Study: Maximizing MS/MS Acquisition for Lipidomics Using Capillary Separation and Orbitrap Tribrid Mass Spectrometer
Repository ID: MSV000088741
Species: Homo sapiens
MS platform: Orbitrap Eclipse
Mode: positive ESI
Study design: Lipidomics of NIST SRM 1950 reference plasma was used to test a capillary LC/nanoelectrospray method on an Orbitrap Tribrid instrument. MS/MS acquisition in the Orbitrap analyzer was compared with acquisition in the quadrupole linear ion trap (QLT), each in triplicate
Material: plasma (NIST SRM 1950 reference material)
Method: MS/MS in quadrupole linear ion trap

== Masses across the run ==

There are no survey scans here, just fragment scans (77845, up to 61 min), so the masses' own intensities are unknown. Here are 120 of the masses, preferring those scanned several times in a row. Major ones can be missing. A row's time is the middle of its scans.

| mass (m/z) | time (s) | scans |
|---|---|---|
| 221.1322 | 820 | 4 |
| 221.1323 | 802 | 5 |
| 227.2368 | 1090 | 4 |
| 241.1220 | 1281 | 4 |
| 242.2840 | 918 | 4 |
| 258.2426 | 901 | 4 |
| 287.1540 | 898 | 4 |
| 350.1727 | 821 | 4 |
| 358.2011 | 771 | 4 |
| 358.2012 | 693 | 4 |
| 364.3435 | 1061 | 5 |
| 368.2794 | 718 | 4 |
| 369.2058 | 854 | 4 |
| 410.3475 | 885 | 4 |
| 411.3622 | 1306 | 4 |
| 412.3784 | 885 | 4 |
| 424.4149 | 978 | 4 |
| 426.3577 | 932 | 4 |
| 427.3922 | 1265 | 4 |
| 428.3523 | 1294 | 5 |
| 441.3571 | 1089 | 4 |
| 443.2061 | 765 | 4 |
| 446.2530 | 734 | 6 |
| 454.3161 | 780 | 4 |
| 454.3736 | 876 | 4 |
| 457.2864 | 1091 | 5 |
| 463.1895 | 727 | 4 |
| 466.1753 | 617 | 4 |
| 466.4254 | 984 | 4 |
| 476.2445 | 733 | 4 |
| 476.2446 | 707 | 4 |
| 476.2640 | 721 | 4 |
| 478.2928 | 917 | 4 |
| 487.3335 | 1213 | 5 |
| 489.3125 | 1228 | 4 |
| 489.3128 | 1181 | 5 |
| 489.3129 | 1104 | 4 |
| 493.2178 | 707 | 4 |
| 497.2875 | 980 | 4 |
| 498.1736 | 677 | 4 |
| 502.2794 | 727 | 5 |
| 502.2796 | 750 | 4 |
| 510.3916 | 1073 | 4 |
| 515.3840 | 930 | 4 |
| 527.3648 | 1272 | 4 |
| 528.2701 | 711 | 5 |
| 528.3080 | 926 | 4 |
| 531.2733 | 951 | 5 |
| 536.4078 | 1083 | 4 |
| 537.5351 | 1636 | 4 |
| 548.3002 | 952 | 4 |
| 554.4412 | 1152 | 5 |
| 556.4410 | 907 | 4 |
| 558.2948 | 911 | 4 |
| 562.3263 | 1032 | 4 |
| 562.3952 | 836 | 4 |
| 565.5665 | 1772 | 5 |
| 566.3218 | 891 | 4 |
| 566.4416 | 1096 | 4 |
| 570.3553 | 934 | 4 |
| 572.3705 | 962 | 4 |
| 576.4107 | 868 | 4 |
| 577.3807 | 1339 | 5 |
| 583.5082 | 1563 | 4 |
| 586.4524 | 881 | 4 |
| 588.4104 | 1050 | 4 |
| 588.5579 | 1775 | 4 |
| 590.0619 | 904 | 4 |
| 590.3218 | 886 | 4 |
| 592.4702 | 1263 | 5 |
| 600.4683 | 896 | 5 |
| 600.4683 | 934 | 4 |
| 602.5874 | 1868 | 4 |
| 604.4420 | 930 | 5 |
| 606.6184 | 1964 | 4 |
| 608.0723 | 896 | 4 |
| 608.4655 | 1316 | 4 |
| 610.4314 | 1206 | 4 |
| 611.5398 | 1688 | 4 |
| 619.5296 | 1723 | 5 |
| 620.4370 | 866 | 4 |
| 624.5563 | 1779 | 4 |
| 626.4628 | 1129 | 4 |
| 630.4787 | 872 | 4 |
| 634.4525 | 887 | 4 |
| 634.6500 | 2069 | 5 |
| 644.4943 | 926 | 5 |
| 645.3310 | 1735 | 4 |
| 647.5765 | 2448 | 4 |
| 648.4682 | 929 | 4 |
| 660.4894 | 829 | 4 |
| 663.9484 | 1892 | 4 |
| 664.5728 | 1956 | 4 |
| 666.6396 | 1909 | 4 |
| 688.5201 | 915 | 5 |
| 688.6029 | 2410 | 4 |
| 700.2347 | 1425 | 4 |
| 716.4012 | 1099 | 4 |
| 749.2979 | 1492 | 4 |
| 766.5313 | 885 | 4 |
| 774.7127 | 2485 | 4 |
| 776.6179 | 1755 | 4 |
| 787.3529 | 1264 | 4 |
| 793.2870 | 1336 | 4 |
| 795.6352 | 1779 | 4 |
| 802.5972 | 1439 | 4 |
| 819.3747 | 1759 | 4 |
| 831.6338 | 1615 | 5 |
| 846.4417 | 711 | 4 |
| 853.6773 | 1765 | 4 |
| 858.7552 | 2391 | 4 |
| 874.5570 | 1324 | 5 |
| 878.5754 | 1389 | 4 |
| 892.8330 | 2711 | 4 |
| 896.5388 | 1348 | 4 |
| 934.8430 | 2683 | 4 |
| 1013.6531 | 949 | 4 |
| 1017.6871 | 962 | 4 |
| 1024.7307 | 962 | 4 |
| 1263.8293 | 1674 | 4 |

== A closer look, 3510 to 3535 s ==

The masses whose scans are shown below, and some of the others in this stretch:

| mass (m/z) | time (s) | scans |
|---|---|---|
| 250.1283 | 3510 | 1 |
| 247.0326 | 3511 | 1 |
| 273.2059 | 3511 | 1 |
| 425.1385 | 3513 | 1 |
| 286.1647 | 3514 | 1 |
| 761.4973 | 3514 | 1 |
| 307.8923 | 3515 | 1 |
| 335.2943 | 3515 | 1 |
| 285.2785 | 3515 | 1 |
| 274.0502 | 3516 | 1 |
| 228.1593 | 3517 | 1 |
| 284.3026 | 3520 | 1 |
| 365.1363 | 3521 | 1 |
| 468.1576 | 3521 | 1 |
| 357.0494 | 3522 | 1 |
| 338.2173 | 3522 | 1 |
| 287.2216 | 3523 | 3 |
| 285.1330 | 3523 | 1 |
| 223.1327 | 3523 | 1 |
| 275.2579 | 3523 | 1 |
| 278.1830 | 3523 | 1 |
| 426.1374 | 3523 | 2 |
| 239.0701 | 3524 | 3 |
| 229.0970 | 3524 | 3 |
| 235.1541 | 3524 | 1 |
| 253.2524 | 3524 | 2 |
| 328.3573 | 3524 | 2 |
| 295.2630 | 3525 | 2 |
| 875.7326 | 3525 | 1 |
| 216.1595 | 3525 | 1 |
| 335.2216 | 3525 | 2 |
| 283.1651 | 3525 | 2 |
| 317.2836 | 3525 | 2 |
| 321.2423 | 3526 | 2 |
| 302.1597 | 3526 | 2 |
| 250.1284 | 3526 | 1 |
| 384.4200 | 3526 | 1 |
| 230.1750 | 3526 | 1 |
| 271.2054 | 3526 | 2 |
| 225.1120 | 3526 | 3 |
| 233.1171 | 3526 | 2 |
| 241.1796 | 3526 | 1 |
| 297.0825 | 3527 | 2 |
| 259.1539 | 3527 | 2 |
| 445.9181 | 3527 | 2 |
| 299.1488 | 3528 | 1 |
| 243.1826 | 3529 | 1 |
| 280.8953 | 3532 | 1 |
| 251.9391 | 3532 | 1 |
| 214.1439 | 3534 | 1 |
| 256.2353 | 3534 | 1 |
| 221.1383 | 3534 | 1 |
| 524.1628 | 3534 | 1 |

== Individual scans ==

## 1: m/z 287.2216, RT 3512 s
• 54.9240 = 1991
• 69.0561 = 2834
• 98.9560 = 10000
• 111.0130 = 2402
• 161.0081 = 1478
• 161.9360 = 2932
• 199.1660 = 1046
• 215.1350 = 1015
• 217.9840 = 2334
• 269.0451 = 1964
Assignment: Tentative composition C16H31O4+. A better scan would help confirm this. Some main peaks are unassigned, so the spectrum may be mixed.

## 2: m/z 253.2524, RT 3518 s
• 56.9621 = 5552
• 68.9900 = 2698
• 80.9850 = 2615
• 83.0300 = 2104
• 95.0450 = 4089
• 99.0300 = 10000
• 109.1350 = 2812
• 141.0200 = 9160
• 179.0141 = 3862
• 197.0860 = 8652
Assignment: No formula scored well. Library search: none.

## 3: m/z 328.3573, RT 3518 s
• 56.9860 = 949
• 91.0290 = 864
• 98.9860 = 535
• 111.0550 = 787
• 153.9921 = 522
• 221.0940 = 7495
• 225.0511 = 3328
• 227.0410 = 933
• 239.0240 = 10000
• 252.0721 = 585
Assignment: No formula scored well. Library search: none.

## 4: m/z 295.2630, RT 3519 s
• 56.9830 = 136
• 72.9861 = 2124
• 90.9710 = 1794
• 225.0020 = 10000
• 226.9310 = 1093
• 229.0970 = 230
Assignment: Reads as siloxane background ion. A better scan would help confirm this.

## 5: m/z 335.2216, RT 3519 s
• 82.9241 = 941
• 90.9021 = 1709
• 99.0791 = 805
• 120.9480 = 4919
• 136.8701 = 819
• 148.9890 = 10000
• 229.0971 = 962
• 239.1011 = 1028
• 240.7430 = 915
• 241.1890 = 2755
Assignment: Tentative composition C20H31O4+.

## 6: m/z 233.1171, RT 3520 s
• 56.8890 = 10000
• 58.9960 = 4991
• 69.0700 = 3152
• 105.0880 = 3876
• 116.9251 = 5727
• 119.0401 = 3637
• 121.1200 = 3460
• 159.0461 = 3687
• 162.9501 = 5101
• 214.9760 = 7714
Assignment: No formula scored well. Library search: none.

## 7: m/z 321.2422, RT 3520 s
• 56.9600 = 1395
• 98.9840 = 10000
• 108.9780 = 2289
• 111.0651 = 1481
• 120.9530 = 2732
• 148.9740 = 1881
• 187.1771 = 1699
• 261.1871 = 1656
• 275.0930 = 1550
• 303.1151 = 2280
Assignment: Tentative composition C20H33O3+. Some main peaks are unassigned, so the spectrum may be mixed.

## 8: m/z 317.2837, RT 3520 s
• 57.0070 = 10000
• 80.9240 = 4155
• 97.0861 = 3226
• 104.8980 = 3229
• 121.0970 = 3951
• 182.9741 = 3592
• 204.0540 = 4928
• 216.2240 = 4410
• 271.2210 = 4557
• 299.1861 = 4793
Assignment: No formula scored well. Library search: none.

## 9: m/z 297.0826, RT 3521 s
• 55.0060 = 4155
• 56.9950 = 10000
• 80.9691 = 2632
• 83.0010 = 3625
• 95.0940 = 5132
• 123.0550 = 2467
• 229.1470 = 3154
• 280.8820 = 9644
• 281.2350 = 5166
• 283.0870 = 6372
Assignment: No formula scored well. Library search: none.

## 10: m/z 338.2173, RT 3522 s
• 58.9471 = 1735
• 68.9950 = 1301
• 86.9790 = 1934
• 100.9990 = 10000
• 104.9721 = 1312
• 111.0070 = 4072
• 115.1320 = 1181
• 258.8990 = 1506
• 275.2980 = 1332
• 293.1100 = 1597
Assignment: No formula scored well. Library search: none.

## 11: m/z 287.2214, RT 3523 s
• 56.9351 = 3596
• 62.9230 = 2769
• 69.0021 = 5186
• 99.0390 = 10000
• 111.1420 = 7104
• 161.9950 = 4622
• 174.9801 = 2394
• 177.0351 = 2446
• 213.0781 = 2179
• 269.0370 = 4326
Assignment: Tentative composition C16H31O4+. A better scan would help confirm this. Some main peaks are unassigned, so the spectrum may be mixed.

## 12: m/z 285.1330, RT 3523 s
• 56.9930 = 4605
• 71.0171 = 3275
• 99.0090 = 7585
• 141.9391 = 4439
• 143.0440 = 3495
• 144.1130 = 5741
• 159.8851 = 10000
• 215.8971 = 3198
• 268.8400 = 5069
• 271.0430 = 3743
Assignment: Losses from the precursor: C2H8NO4P to 144.1130. No formula scored well. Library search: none.

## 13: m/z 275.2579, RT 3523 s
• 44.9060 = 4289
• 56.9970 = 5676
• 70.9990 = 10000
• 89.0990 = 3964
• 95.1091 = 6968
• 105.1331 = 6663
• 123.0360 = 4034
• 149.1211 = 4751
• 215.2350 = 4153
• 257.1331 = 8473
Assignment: Losses from the precursor: C2H4O2 to 215.2350. No formula scored well. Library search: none.

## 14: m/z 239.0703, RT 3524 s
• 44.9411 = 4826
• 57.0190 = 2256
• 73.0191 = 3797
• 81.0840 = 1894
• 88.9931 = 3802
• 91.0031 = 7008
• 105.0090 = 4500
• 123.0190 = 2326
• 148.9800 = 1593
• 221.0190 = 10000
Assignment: No formula scored well. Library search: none.

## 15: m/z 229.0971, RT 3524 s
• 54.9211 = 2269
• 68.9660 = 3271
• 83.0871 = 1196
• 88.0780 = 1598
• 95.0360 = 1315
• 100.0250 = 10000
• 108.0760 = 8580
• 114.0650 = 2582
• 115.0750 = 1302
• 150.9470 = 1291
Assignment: Losses from the precursor: C2H8NO4P to 88.0780. No formula scored well. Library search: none.

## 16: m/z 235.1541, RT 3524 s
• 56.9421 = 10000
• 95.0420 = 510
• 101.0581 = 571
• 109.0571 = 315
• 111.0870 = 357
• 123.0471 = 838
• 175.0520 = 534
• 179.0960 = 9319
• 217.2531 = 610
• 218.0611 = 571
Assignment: The ion is C11H23O5+. A better scan would help confirm this.

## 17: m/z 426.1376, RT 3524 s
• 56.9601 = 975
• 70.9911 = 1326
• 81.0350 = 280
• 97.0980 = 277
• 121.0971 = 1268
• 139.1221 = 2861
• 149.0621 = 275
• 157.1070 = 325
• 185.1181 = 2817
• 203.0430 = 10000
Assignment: No formula scored well. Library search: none.

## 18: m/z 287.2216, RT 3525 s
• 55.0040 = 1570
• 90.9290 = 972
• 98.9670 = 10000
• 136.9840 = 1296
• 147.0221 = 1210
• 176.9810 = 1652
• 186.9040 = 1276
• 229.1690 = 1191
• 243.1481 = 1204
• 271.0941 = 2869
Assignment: Tentative composition C16H31O4+. Some main peaks are unassigned, so the spectrum may be mixed.

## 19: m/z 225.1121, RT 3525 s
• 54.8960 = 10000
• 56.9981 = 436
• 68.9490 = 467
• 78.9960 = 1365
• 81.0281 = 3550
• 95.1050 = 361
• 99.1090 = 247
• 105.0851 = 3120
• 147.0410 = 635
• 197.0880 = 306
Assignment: The ion is C12H17O4+. A better scan would help confirm this. Some main peaks are unassigned, so the spectrum may be mixed.

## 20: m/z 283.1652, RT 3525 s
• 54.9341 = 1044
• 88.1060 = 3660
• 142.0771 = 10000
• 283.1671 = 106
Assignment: Tentative composition C14H23N2O4+. A better scan would help confirm this.
Peaks: 142.0771 C11H10+•; 283.1671 C14H23N2O4+ (precursor)
Chance of each structure for C7H11NO2 [2M+H]+: 1-morpholin-4-ylprop-2-en-1-one, C=CC(=O)N1CCOCC1 24%; none of these 76%

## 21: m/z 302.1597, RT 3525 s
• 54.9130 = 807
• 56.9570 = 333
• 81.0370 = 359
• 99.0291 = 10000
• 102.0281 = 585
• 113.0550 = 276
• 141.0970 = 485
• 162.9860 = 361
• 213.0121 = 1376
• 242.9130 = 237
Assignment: The ion is C14H24NO6+. A better scan would help confirm this.

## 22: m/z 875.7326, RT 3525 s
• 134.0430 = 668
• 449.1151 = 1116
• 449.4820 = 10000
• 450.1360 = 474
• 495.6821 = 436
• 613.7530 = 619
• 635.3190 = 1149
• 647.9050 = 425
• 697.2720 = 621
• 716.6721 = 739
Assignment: Tentative composition C52H100NaO8+. Another ion of the same compound would help confirm this. Some main peaks are unassigned, so the spectrum may be mixed.

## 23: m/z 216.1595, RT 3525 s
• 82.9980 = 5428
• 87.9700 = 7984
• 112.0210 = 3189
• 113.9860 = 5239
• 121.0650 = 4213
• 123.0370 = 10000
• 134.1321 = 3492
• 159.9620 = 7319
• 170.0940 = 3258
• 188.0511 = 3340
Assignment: Tentative composition C11H22NO3+. Some main peaks are unassigned, so the spectrum may be mixed.

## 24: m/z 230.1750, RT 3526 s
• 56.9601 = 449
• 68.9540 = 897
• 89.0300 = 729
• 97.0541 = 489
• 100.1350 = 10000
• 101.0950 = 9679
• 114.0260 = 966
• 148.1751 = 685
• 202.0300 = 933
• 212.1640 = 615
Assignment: The ion is C12H24NO3+.

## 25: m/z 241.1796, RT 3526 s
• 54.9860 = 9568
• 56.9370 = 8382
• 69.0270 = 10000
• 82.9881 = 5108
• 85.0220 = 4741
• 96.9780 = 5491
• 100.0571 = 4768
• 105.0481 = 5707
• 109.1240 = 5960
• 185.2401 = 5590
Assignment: No formula scored well. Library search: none.

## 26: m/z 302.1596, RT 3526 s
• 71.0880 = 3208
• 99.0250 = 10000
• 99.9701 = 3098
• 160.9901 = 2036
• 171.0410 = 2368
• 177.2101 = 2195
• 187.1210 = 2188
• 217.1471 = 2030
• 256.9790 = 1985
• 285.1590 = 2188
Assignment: The ion is C14H24NO6+. A better scan would help confirm this. Some main peaks are unassigned, so the spectrum may be mixed.

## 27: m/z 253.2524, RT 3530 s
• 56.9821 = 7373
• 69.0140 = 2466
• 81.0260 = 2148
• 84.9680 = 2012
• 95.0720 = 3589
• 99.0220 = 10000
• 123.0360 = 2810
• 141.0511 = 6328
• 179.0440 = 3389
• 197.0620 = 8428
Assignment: Tentative composition C17H33O+. Some main peaks are unassigned, so the spectrum may be mixed.

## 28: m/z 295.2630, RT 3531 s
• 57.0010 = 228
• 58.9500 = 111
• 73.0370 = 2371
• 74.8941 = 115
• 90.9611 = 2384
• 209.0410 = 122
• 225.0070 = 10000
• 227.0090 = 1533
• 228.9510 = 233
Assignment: Reads as siloxane background ion. A better scan would help confirm this.

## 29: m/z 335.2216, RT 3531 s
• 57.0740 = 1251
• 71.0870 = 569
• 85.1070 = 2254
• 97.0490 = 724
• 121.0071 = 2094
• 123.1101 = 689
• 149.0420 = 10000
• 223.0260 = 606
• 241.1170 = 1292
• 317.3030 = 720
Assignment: Tentative composition C20H31O4+.

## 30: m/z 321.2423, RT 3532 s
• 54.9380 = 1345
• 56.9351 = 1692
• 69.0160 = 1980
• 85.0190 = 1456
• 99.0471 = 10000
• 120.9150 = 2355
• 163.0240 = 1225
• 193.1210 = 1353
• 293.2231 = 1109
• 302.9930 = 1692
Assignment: Tentative composition C20H33O3+. Some main peaks are unassigned, so the spectrum may be mixed.

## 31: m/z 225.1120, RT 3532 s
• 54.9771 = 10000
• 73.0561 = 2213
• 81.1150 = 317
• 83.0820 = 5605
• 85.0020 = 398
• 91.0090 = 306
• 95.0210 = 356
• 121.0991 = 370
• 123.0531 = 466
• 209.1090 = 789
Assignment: The ion is C12H17O4+. A better scan would help confirm this. Some main peaks are unassigned, so the spectrum may be mixed.

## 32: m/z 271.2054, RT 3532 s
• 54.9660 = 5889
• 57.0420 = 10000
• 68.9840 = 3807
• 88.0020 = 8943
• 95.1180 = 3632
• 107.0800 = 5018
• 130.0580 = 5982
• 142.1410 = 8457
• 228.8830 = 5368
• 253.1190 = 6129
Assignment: No formula scored well. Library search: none.

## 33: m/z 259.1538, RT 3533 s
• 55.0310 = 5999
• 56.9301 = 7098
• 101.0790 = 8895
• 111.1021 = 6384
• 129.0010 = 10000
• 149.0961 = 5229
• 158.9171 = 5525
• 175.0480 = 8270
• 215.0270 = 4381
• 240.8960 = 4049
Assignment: No formula scored well. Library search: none.

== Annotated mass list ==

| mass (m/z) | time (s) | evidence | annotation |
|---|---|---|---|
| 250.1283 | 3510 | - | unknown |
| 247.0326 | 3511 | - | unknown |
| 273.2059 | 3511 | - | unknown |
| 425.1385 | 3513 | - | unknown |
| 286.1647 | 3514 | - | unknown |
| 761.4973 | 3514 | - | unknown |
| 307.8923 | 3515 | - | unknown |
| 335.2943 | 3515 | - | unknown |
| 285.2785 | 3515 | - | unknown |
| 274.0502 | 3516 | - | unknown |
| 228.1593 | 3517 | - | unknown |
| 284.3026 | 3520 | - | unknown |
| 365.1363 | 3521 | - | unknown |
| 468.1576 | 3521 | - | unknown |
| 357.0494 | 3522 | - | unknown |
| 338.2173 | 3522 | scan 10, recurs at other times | unknown (perhaps background, or a peak's tail) |
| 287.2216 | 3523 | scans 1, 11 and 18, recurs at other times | tentatively C16H31O4+ (the spectrum may be mixed) (perhaps background, or a peak's tail) |
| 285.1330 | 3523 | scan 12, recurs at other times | unknown (perhaps background, or a peak's tail) |
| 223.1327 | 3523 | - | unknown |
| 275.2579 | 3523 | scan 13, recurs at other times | unknown (perhaps background, or a peak's tail) |
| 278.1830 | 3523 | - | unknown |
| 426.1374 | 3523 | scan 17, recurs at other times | unknown (perhaps background, or a peak's tail) |
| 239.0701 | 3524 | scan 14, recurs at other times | unknown (perhaps background, or a peak's tail) |
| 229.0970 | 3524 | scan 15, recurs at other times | unknown (perhaps background, or a peak's tail) |
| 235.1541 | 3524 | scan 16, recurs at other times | probably C11H23O5+ (perhaps background, or a peak's tail) |
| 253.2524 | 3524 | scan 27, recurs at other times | tentatively C17H33O+ (the spectrum may be mixed) (perhaps background, or a peak's tail) |
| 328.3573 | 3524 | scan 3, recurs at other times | unknown (perhaps background, or a peak's tail) |
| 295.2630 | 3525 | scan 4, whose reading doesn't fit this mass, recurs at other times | unknown (perhaps background, or a peak's tail) |
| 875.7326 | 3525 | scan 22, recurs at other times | tentatively C52H100NaO8+ (the spectrum may be mixed) (perhaps background, or a peak's tail) |
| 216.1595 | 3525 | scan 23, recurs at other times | tentatively C11H22NO3+ (the spectrum may be mixed) (perhaps background, or a peak's tail) |
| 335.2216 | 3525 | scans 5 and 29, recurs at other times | tentatively C20H31O4+ (perhaps background, or a peak's tail) |
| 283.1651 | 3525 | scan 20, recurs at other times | tentatively C14H23N2O4+ (perhaps background, or a peak's tail) |
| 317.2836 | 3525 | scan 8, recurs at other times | unknown (perhaps background, or a peak's tail) |
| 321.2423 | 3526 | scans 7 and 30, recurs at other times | tentatively C20H33O3+ (the spectrum may be mixed) (perhaps background, or a peak's tail) |
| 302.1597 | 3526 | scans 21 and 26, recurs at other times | probably C14H24NO6+ (perhaps background, or a peak's tail) |
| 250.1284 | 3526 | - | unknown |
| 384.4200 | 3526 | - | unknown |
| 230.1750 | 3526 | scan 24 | probably C12H24NO3+ |
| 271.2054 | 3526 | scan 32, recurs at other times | unknown (perhaps background, or a peak's tail) |
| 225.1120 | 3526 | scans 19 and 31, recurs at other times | probably C12H17O4+ (the spectrum may be mixed) (perhaps background, or a peak's tail) |
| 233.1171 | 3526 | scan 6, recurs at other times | unknown (perhaps background, or a peak's tail) |
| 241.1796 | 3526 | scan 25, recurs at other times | unknown (perhaps background, or a peak's tail) |
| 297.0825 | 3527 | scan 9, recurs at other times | unknown (perhaps background, or a peak's tail) |
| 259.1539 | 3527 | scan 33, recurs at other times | unknown (perhaps background, or a peak's tail) |
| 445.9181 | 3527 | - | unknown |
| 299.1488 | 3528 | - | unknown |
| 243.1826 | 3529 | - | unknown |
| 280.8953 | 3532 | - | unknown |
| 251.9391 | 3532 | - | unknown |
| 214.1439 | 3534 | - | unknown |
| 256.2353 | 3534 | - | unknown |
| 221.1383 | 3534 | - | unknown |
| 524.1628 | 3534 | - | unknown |